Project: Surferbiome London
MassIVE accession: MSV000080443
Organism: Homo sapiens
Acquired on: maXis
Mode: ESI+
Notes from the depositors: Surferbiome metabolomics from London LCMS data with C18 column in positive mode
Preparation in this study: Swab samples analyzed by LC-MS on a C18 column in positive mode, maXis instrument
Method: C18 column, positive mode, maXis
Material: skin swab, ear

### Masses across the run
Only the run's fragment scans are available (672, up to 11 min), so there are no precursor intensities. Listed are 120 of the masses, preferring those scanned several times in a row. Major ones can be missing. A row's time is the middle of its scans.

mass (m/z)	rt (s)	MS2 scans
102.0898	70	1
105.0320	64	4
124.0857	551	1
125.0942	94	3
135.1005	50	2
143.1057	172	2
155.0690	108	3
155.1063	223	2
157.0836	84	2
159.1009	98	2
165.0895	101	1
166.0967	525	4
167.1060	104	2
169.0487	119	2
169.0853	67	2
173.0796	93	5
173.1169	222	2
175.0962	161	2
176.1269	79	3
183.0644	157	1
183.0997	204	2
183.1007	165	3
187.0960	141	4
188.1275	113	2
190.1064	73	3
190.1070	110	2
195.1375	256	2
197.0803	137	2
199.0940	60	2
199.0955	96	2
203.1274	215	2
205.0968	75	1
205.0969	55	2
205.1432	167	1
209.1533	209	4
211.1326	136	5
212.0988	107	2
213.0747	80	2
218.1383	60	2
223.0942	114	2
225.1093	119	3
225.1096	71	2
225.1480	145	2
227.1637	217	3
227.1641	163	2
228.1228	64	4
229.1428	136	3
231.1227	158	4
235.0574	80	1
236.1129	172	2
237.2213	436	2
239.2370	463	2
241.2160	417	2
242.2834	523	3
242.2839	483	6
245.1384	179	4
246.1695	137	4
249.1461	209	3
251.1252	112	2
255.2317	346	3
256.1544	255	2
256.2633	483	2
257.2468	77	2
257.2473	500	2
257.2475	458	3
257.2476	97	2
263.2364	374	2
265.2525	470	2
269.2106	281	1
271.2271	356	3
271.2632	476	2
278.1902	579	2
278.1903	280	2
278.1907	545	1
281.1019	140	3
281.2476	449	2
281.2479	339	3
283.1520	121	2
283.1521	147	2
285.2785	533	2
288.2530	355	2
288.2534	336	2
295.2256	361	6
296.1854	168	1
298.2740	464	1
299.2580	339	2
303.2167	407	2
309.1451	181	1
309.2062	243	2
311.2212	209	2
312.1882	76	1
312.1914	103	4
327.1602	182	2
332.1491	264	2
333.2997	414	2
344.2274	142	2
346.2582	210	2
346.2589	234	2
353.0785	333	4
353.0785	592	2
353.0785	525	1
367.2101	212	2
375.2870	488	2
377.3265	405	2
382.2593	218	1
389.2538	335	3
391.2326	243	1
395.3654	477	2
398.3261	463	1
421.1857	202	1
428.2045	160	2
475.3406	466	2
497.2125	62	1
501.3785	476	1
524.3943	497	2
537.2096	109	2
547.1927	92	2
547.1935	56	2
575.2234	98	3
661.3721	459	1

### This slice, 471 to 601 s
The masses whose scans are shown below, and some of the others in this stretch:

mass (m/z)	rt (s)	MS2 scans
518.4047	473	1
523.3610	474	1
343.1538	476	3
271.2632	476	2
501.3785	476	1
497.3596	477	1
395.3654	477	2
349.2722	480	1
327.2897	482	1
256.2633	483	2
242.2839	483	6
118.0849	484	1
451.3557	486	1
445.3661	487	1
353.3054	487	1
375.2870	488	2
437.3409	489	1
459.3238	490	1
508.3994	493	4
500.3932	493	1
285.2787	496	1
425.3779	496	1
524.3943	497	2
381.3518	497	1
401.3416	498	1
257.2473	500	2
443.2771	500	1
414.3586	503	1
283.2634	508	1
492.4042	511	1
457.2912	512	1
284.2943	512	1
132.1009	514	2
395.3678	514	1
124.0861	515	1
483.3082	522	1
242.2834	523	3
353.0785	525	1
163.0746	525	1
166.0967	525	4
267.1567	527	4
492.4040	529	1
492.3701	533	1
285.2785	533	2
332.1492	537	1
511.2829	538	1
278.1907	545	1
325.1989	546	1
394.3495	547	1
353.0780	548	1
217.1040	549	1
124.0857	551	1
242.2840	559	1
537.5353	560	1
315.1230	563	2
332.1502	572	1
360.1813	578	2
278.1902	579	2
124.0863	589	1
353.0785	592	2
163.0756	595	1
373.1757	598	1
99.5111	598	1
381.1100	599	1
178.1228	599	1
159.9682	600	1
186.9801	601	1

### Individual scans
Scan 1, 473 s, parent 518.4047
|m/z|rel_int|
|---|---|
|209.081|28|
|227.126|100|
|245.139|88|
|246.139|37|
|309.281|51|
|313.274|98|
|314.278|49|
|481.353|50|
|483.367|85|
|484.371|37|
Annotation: Tentative composition C28H56NO7+.

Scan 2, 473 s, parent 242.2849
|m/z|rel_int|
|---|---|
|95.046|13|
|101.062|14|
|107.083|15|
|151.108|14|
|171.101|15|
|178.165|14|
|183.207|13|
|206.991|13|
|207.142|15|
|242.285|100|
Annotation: Tentative composition C16H36N+. Some main peaks are unassigned, so the spectrum may be mixed.

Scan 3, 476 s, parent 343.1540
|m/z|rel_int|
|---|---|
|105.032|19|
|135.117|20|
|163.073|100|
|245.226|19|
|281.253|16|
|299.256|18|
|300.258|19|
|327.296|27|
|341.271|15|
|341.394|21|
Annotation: C20H23O5+; most likely C20H22O5 as [M+H]+. No structure assigned. Some main peaks are unassigned, so the spectrum may be mixed.

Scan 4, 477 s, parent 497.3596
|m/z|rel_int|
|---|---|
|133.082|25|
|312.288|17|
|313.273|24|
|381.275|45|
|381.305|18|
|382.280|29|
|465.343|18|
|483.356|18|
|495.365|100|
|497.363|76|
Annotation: Formula: undetermined. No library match.

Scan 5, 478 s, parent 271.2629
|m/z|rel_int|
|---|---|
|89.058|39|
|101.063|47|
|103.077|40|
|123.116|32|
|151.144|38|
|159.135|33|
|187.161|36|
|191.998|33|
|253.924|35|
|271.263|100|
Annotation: Tentative composition C17H35O2+. Some main peaks are unassigned, so the spectrum may be mixed.

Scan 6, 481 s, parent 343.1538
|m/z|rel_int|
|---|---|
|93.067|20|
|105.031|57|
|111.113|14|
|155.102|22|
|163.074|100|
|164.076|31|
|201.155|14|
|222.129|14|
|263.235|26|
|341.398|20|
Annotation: Tentatively Di(propylene glycol) dibenzoate, CC(COCC(C)OC(=O)c1ccccc1)OC(=O)c1ccccc1 or a related isomer (C20H22O5, [M+H]+). Some main peaks are unassigned, so the spectrum may be mixed.

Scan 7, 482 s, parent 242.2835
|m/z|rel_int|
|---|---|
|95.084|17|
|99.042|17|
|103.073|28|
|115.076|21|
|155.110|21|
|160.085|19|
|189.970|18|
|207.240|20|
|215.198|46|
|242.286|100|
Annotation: Formula: undetermined. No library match.

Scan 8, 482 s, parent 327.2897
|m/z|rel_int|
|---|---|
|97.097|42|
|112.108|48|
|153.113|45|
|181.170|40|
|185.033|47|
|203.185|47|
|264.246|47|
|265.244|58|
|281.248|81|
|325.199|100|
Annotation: Tentative composition C20H39O3+. This spectrum alone may not be enough to confirm it. Some main peaks are unassigned, so the spectrum may be mixed.

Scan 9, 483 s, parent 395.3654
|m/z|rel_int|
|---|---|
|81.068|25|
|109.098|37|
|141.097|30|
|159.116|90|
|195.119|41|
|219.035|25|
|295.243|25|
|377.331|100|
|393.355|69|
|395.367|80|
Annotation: By mass alone: 159.116 C12H15+. Formula: undetermined. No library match.

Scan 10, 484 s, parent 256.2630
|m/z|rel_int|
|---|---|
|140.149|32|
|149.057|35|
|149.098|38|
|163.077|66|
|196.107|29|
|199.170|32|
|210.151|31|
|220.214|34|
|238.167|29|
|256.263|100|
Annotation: Tentative composition C16H34NO+. A better scan would help confirm this. Some main peaks are unassigned, so the spectrum may be mixed.

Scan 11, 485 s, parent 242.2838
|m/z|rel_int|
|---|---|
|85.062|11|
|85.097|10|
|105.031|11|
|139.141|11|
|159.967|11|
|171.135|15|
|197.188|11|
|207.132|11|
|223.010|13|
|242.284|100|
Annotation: Tentative composition C16H36N+. A better scan would help confirm this.

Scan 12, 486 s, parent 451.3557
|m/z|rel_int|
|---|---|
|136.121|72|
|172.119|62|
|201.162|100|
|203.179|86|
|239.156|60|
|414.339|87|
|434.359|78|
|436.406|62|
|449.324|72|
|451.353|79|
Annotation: Tentative composition C31H47O2+. A better scan would help confirm this. Some main peaks are unassigned, so the spectrum may be mixed.

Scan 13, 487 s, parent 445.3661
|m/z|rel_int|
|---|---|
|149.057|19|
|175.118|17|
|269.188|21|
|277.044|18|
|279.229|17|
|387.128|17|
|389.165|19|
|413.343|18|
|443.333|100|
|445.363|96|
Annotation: Tentative composition C29H49O3+. A better scan would help confirm this. Some main peaks are unassigned, so the spectrum may be mixed.

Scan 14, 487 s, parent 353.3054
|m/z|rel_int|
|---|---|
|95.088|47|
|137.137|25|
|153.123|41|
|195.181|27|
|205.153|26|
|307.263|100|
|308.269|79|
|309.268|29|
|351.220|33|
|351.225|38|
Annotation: Tentative composition C22H41O3+. Some main peaks are unassigned, so the spectrum may be mixed.

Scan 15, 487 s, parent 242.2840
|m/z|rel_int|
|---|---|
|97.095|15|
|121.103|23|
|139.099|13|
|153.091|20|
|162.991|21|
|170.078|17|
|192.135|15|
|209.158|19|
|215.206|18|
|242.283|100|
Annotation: Tentative composition C16H36N+.

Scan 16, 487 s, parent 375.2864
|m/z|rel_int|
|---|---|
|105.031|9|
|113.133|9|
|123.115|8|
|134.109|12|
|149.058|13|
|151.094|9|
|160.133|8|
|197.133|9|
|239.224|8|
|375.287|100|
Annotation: Tentative composition C22H40NaO3+. Another ion of the same compound would help confirm this.

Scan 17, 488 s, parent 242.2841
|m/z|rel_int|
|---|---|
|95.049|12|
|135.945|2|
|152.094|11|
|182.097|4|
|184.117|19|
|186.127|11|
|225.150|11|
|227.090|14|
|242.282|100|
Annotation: Tentative composition C16H36N+.

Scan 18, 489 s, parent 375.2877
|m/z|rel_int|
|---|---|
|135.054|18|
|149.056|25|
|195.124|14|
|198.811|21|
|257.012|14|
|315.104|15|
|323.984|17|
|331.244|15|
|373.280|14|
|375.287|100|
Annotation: Tentative composition C22H40NaO3+. Another ion of the same compound would help confirm this.

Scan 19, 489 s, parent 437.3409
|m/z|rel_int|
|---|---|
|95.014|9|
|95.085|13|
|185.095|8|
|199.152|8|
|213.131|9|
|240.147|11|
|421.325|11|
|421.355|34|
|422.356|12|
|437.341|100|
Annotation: Tentative composition C30H45O2+. A better scan would help confirm this.

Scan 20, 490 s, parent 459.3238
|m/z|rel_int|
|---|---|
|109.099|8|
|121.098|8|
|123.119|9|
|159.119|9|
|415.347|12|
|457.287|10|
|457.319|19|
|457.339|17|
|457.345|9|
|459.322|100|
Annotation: Tentative composition C30H44NaO2+. Another ion of the same compound would help confirm this.

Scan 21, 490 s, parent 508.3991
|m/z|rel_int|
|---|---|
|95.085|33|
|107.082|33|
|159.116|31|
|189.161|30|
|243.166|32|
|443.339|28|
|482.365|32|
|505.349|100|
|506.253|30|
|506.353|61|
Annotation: Tentative composition C30H54NO5+. Some main peaks are unassigned, so the spectrum may be mixed.

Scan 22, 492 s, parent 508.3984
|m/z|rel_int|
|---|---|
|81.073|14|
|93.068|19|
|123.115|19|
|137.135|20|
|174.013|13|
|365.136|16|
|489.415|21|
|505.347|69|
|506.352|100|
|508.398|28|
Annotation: Tentative composition C30H54NO5+. A better scan would help confirm this. Some main peaks are unassigned, so the spectrum may be mixed.

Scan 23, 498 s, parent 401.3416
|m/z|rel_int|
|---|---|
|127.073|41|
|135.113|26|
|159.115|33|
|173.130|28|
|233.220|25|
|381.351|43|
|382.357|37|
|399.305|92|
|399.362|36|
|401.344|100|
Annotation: Formula: undetermined. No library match.

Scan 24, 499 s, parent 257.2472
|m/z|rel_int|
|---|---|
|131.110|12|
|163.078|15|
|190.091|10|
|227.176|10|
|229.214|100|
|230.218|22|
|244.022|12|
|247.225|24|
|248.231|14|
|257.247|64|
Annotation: Tentatively Ethyl myristate, CCCCCCCCCCCCCC(=O)OCC or a related isomer (C16H32O2, [M+H]+). Estimated probability 0.56. Likely class: Fatty Acyls.
Peak formulas, by exact mass: m/z 229.214 C14H29O2+; m/z 257.247 C16H33O2+ precursor

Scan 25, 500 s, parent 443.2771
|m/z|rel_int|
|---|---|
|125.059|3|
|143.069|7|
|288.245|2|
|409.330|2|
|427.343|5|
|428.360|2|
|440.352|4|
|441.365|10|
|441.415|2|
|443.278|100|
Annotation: By mass alone: 125.059 C7H9O2+. Formula: undetermined. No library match.

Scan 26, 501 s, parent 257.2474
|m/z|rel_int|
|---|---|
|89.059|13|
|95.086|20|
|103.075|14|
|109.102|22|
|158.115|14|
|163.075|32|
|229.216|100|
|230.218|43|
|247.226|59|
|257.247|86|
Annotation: Tentatively Ethyl myristate, CCCCCCCCCCCCCC(=O)OCC or a related isomer (C16H32O2, [M+H]+).

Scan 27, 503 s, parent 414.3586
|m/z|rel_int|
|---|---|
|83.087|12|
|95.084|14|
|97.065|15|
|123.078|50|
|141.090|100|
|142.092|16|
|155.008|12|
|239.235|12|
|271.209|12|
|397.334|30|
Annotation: Composition C24H48NO4+; not identified further.

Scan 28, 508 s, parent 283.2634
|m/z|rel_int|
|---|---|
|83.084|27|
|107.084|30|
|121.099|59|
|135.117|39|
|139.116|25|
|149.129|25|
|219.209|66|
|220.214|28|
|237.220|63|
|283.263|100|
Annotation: Composition C18H35O2+; not identified further. A better scan would help confirm this. Some main peaks are unassigned, so the spectrum may be mixed.

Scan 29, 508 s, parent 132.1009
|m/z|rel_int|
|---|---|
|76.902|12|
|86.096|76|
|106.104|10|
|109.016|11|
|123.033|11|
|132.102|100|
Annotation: Mass differences fit CH2O2 to 86.096. By mass alone: 86.096 C5H12N+. Commonly read as 86.096 (leucine or isoleucine immonium), though other structures fit. Formula: undetermined. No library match.

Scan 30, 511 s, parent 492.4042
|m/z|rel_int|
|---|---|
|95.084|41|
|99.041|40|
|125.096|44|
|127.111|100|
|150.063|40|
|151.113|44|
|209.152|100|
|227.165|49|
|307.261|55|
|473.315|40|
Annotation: Tentative composition C30H54NO4+.

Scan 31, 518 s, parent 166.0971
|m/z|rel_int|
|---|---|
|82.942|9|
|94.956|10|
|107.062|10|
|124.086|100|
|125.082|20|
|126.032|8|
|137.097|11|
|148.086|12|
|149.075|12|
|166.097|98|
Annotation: C8H12N3O+; most likely C8H11N3O as [M+H]+. No structure assigned. A better scan would help confirm this. Estimated probability 0.80.
Peak formulas, by exact mass: m/z 124.086 C6H10N3+; m/z 148.086 C8H10N3+; m/z 166.097 C8H12N3O+ precursor

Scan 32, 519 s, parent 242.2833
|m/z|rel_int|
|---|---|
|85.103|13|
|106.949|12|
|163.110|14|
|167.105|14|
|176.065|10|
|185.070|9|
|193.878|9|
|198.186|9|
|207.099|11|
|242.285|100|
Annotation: Tentative composition C16H36N+. A better scan would help confirm this.

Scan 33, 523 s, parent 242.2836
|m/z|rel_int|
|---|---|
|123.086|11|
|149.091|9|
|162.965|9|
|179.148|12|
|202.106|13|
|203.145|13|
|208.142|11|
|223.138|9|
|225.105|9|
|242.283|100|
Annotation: Tentative composition C16H36N+. A better scan would help confirm this.

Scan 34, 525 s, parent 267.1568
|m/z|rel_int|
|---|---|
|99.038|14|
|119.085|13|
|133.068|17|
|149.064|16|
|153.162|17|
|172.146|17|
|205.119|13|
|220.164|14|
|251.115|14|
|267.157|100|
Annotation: Tentative composition C13H24NaO4+. This spectrum alone may not be enough to confirm it.

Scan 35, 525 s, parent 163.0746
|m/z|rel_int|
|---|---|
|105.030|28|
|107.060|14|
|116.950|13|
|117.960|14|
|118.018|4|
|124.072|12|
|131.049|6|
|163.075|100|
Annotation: Tentative composition C10H11O2+. A better scan would help confirm this.

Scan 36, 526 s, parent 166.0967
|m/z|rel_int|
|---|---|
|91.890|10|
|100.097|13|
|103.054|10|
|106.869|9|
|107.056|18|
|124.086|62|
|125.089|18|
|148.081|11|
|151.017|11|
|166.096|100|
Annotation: Composition C8H12N3O+; not identified further. A better scan would help confirm this.

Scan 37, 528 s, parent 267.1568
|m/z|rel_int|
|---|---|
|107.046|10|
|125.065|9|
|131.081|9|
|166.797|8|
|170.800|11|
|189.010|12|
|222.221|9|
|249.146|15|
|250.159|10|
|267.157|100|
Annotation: Mass differences fit H2O to 249.146. By mass alone: 131.081 C5H11N2O2+. Formula: undetermined. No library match.

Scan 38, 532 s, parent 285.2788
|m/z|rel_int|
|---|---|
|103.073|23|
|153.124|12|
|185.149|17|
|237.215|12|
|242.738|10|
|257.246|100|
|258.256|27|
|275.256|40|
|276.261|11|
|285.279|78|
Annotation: Tentatively ethyl hexadecanoate, CCCCCCCCCCCCCCCC(=O)OCC or a related isomer (C18H36O2, [M+H]+).

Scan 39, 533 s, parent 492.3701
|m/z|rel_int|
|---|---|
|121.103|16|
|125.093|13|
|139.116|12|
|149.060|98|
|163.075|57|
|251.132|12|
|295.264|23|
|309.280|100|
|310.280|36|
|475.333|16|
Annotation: Tentative composition C29H50NO5+.

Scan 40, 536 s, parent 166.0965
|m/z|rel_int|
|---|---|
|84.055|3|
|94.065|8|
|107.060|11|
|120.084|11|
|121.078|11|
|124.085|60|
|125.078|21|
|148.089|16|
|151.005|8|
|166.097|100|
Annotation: Tentative composition C8H12N3O+. A better scan would help confirm this.

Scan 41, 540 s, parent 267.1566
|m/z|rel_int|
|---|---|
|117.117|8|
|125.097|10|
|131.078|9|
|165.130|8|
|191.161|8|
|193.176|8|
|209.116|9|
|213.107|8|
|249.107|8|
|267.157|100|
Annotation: Tentative composition C13H24NaO4+. This spectrum alone may not be enough to confirm it.

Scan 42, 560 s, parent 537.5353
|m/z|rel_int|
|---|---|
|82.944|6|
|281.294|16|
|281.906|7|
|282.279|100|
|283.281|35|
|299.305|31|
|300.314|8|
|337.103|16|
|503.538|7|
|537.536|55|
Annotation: C34H69N2O2+; most likely C34H68N2O2 as [M+H]+. No structure assigned. Estimated probability 0.78. Likely class: Fatty Acyls.
Chance of each structure for C34H68N2O2 [M+H]+: N-[2-(hexadecanoylamino)ethyl]hexadecanamide, CCCCCCCCCCCCCCCC(=O)NCCNC(=O)CCCCCCCCCCCCCCC 29%; 2-hexyl-N-[2-(2-hexyldecanoylamino)ethyl]decanamide, CCCCCCCCC(CCCCCC)C(=O)NCCNC(=O)C(CCCCCC)CCCCCCCC 6%; other 65%
Peak formulas, by exact mass: m/z 281.294 C18H37N2+; m/z 282.279 C18H36NO+; m/z 299.305 C18H39N2O+; m/z 537.536 C34H69N2O2+ precursor

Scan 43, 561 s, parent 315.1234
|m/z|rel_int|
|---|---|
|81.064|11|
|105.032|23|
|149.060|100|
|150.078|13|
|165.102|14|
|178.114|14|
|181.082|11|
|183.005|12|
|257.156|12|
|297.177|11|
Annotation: [M+H]+ of C18H18O5; best candidate, uncertain: Diethylene glycol dibenzoate, O=C(OCCOCCOC(=O)c1ccccc1)c1ccccc1. Estimated probability 0.57.
Chance of each structure for C18H18O5 [M+H]+: Diethylene glycol dibenzoate, O=C(OCCOCCOC(=O)c1ccccc1)c1ccccc1 57%; other 43%
Peak formulas, by exact mass: m/z 105.032 C7H5O+; m/z 149.060 C9H9O2+

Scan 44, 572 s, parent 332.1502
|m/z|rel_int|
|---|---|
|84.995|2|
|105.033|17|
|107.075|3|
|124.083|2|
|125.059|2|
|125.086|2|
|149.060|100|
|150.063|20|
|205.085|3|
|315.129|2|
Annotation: Tentative composition C18H22NO5+. Another ion of the same compound would help confirm this. Estimated probability 0.78.
Peak formulas, by exact mass: m/z 105.033 C7H5O+; m/z 149.060 C9H9O2+

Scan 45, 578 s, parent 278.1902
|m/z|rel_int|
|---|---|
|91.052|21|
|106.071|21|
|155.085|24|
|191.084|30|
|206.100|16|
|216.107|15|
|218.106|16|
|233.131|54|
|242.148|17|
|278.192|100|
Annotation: Mass differences fit C2H7N to 233.131. By mass alone: 155.085 C12H11+. Formula candidates: C20H24N+, score 0.12. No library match.

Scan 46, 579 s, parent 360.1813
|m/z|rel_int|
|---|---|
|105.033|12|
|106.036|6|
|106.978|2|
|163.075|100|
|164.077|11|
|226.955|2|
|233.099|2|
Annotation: Tentative composition C20H26NO5+. A better scan would help confirm this. Estimated probability 0.90.
Peak formulas, by exact mass: m/z 105.033 C7H5O+; m/z 163.075 C10H11O2+

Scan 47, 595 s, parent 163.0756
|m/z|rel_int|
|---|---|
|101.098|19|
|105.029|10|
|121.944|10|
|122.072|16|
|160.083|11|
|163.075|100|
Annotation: Tentative composition C10H11O2+.

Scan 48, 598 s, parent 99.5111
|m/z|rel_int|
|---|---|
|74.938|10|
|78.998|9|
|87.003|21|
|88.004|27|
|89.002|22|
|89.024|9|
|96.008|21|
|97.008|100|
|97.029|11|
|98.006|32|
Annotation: Formula: undetermined. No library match.

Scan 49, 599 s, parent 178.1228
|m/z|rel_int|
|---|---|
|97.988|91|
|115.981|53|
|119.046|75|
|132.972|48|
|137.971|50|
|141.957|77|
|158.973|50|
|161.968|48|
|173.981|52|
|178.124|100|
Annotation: Formula: undetermined. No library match.

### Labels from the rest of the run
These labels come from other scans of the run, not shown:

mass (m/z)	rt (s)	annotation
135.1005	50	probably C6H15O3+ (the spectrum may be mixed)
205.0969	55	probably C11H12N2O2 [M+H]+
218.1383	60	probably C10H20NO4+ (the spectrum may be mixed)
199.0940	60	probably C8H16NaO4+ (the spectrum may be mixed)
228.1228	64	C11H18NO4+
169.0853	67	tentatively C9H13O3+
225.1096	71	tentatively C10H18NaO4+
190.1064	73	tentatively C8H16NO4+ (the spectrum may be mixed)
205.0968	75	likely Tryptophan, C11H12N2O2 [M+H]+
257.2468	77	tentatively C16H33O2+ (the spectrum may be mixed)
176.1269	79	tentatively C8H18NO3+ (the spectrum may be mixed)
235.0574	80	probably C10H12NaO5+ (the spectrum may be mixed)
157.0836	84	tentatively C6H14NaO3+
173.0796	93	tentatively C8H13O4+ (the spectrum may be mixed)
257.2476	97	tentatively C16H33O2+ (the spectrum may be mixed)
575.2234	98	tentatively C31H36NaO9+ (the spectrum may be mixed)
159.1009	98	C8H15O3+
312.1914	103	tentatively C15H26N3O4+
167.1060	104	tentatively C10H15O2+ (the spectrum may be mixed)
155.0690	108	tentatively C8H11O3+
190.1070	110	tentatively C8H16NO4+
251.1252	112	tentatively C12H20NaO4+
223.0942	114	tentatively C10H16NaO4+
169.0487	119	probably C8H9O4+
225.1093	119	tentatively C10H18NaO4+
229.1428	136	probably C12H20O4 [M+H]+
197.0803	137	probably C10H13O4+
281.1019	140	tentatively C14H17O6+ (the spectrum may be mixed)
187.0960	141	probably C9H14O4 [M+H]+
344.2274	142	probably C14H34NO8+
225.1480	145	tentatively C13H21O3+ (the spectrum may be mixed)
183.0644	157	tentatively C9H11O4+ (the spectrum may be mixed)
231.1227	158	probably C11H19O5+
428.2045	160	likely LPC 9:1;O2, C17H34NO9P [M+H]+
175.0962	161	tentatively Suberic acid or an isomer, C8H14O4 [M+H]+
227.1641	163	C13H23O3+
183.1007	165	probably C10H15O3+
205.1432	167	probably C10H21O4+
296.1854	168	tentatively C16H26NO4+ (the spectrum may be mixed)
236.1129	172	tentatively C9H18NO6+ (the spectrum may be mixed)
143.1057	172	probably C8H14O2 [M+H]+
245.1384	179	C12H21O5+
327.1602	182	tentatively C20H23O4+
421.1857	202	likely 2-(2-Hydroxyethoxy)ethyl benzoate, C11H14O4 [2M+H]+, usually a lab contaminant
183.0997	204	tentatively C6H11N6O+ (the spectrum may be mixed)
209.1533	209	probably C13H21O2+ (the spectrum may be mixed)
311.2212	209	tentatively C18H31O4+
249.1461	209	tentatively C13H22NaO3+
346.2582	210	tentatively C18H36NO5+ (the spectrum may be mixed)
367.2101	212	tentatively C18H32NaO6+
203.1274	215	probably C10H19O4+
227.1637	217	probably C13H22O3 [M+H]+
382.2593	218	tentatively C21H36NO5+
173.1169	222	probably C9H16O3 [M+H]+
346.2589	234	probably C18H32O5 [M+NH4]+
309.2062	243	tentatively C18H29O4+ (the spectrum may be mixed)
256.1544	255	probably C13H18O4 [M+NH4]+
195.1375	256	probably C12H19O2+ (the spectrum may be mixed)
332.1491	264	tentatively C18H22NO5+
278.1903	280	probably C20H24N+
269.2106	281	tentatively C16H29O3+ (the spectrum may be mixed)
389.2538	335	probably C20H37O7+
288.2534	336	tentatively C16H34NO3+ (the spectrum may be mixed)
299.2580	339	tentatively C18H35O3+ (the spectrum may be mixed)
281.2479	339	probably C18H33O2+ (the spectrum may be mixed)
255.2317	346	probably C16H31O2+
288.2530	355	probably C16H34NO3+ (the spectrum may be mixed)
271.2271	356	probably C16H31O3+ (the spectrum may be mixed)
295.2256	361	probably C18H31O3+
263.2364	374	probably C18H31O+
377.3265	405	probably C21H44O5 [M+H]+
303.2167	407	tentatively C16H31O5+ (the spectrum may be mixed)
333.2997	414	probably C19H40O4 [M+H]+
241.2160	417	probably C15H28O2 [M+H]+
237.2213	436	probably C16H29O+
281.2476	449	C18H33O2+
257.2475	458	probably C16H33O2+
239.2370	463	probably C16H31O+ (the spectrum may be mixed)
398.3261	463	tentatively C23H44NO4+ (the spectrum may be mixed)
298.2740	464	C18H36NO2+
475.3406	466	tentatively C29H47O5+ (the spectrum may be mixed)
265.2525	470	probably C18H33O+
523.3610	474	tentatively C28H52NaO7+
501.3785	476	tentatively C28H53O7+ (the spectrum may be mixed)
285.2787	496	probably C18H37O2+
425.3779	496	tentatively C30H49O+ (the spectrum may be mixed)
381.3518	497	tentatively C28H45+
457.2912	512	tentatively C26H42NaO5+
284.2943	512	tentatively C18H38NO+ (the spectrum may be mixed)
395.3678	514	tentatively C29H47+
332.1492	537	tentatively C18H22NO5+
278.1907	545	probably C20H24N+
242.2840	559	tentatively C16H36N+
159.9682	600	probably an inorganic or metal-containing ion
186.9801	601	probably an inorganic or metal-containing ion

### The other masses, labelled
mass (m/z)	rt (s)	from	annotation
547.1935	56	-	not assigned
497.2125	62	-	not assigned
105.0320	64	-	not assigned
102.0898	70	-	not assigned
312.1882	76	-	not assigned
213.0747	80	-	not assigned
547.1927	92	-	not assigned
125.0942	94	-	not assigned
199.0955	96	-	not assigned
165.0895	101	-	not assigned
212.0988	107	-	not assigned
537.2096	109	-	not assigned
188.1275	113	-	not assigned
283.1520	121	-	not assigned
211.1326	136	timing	probably [M+H-H2O]+ of the molecule that gives 229.1428 (C12H20O4)
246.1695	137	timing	probably [M+NH4]+ of the molecule that gives 229.1428 (C12H20O4)
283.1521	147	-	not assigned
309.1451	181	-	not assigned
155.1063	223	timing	probably [M+H-H2O]+ of the molecule that gives 173.1169 (C9H16O3)
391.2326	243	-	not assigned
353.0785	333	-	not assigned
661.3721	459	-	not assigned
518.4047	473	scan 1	tentatively C28H56NO7+
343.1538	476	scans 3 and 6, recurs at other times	tentatively Di(propylene glycol) dibenzoate or an isomer, C20H22O5 [M+H]+ (the spectrum may be mixed), usually a lab contaminant (perhaps background, or a peak's tail)
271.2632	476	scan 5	tentatively C17H35O2+ (the spectrum may be mixed)
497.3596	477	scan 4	not assigned
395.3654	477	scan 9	not assigned
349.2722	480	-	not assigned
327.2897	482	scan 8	tentatively C20H39O3+ (the spectrum may be mixed)
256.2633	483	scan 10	tentatively C16H34NO+ (the spectrum may be mixed)
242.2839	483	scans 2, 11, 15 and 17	tentatively C16H36N+ (the spectrum may be mixed)
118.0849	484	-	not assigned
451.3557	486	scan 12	tentatively C31H47O2+ (the spectrum may be mixed)
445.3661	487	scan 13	tentatively C29H49O3+ (the spectrum may be mixed)
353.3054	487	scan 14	tentatively C22H41O3+ (the spectrum may be mixed)
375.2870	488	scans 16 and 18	tentatively C22H40NaO3+
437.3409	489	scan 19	tentatively C30H45O2+
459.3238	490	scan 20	tentatively C30H44NaO2+
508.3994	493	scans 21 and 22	tentatively C30H54NO5+ (the spectrum may be mixed)
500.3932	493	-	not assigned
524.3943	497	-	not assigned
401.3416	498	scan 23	not assigned
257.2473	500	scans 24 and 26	tentatively Ethyl myristate or an isomer, C16H32O2 [M+H]+
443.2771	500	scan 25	not assigned
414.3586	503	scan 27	probably C24H48NO4+
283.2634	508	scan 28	probably C18H35O2+ (the spectrum may be mixed)
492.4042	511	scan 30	tentatively C30H54NO4+
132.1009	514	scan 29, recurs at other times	not assigned (perhaps background, or a peak's tail)
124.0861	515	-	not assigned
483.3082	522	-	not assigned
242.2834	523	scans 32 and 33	tentatively C16H36N+
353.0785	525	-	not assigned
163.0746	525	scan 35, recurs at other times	tentatively C10H11O2+ (perhaps background, or a peak's tail)
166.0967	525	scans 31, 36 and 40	probably C8H11N3O [M+H]+
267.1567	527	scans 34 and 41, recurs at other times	tentatively C13H24NaO4+ (perhaps background, or a peak's tail)
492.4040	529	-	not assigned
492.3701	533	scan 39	tentatively C29H50NO5+
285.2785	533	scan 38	tentatively ethyl hexadecanoate or an isomer, C18H36O2 [M+H]+
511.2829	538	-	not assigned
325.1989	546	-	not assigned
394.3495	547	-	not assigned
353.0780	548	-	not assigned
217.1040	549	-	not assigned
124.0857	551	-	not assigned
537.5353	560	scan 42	probably C34H68N2O2 [M+H]+
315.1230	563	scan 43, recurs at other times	tentatively Diethylene glycol dibenzoate, C18H18O5 [M+H]+, usually a lab contaminant (perhaps background, or a peak's tail)
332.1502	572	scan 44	tentatively C18H22NO5+
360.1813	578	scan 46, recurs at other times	tentatively C20H26NO5+ (perhaps background, or a peak's tail)
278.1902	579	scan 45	not assigned
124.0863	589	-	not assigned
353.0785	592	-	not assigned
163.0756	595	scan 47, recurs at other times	tentatively C10H11O2+ (perhaps background, or a peak's tail)
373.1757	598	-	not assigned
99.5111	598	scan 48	not assigned
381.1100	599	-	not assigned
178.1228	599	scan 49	not assigned

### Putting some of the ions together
- At 136 s, 3 masses probably come from one molecule, C12H20O4: 229.1428 [M+H]+, 246.1695 [M+NH4]+ and 211.1326 [M+H-H2O]+.
- At 222 s, 2 masses probably come from one molecule, C9H16O3: 173.1169 [M+H]+ and 155.1063 [M+H-H2O]+.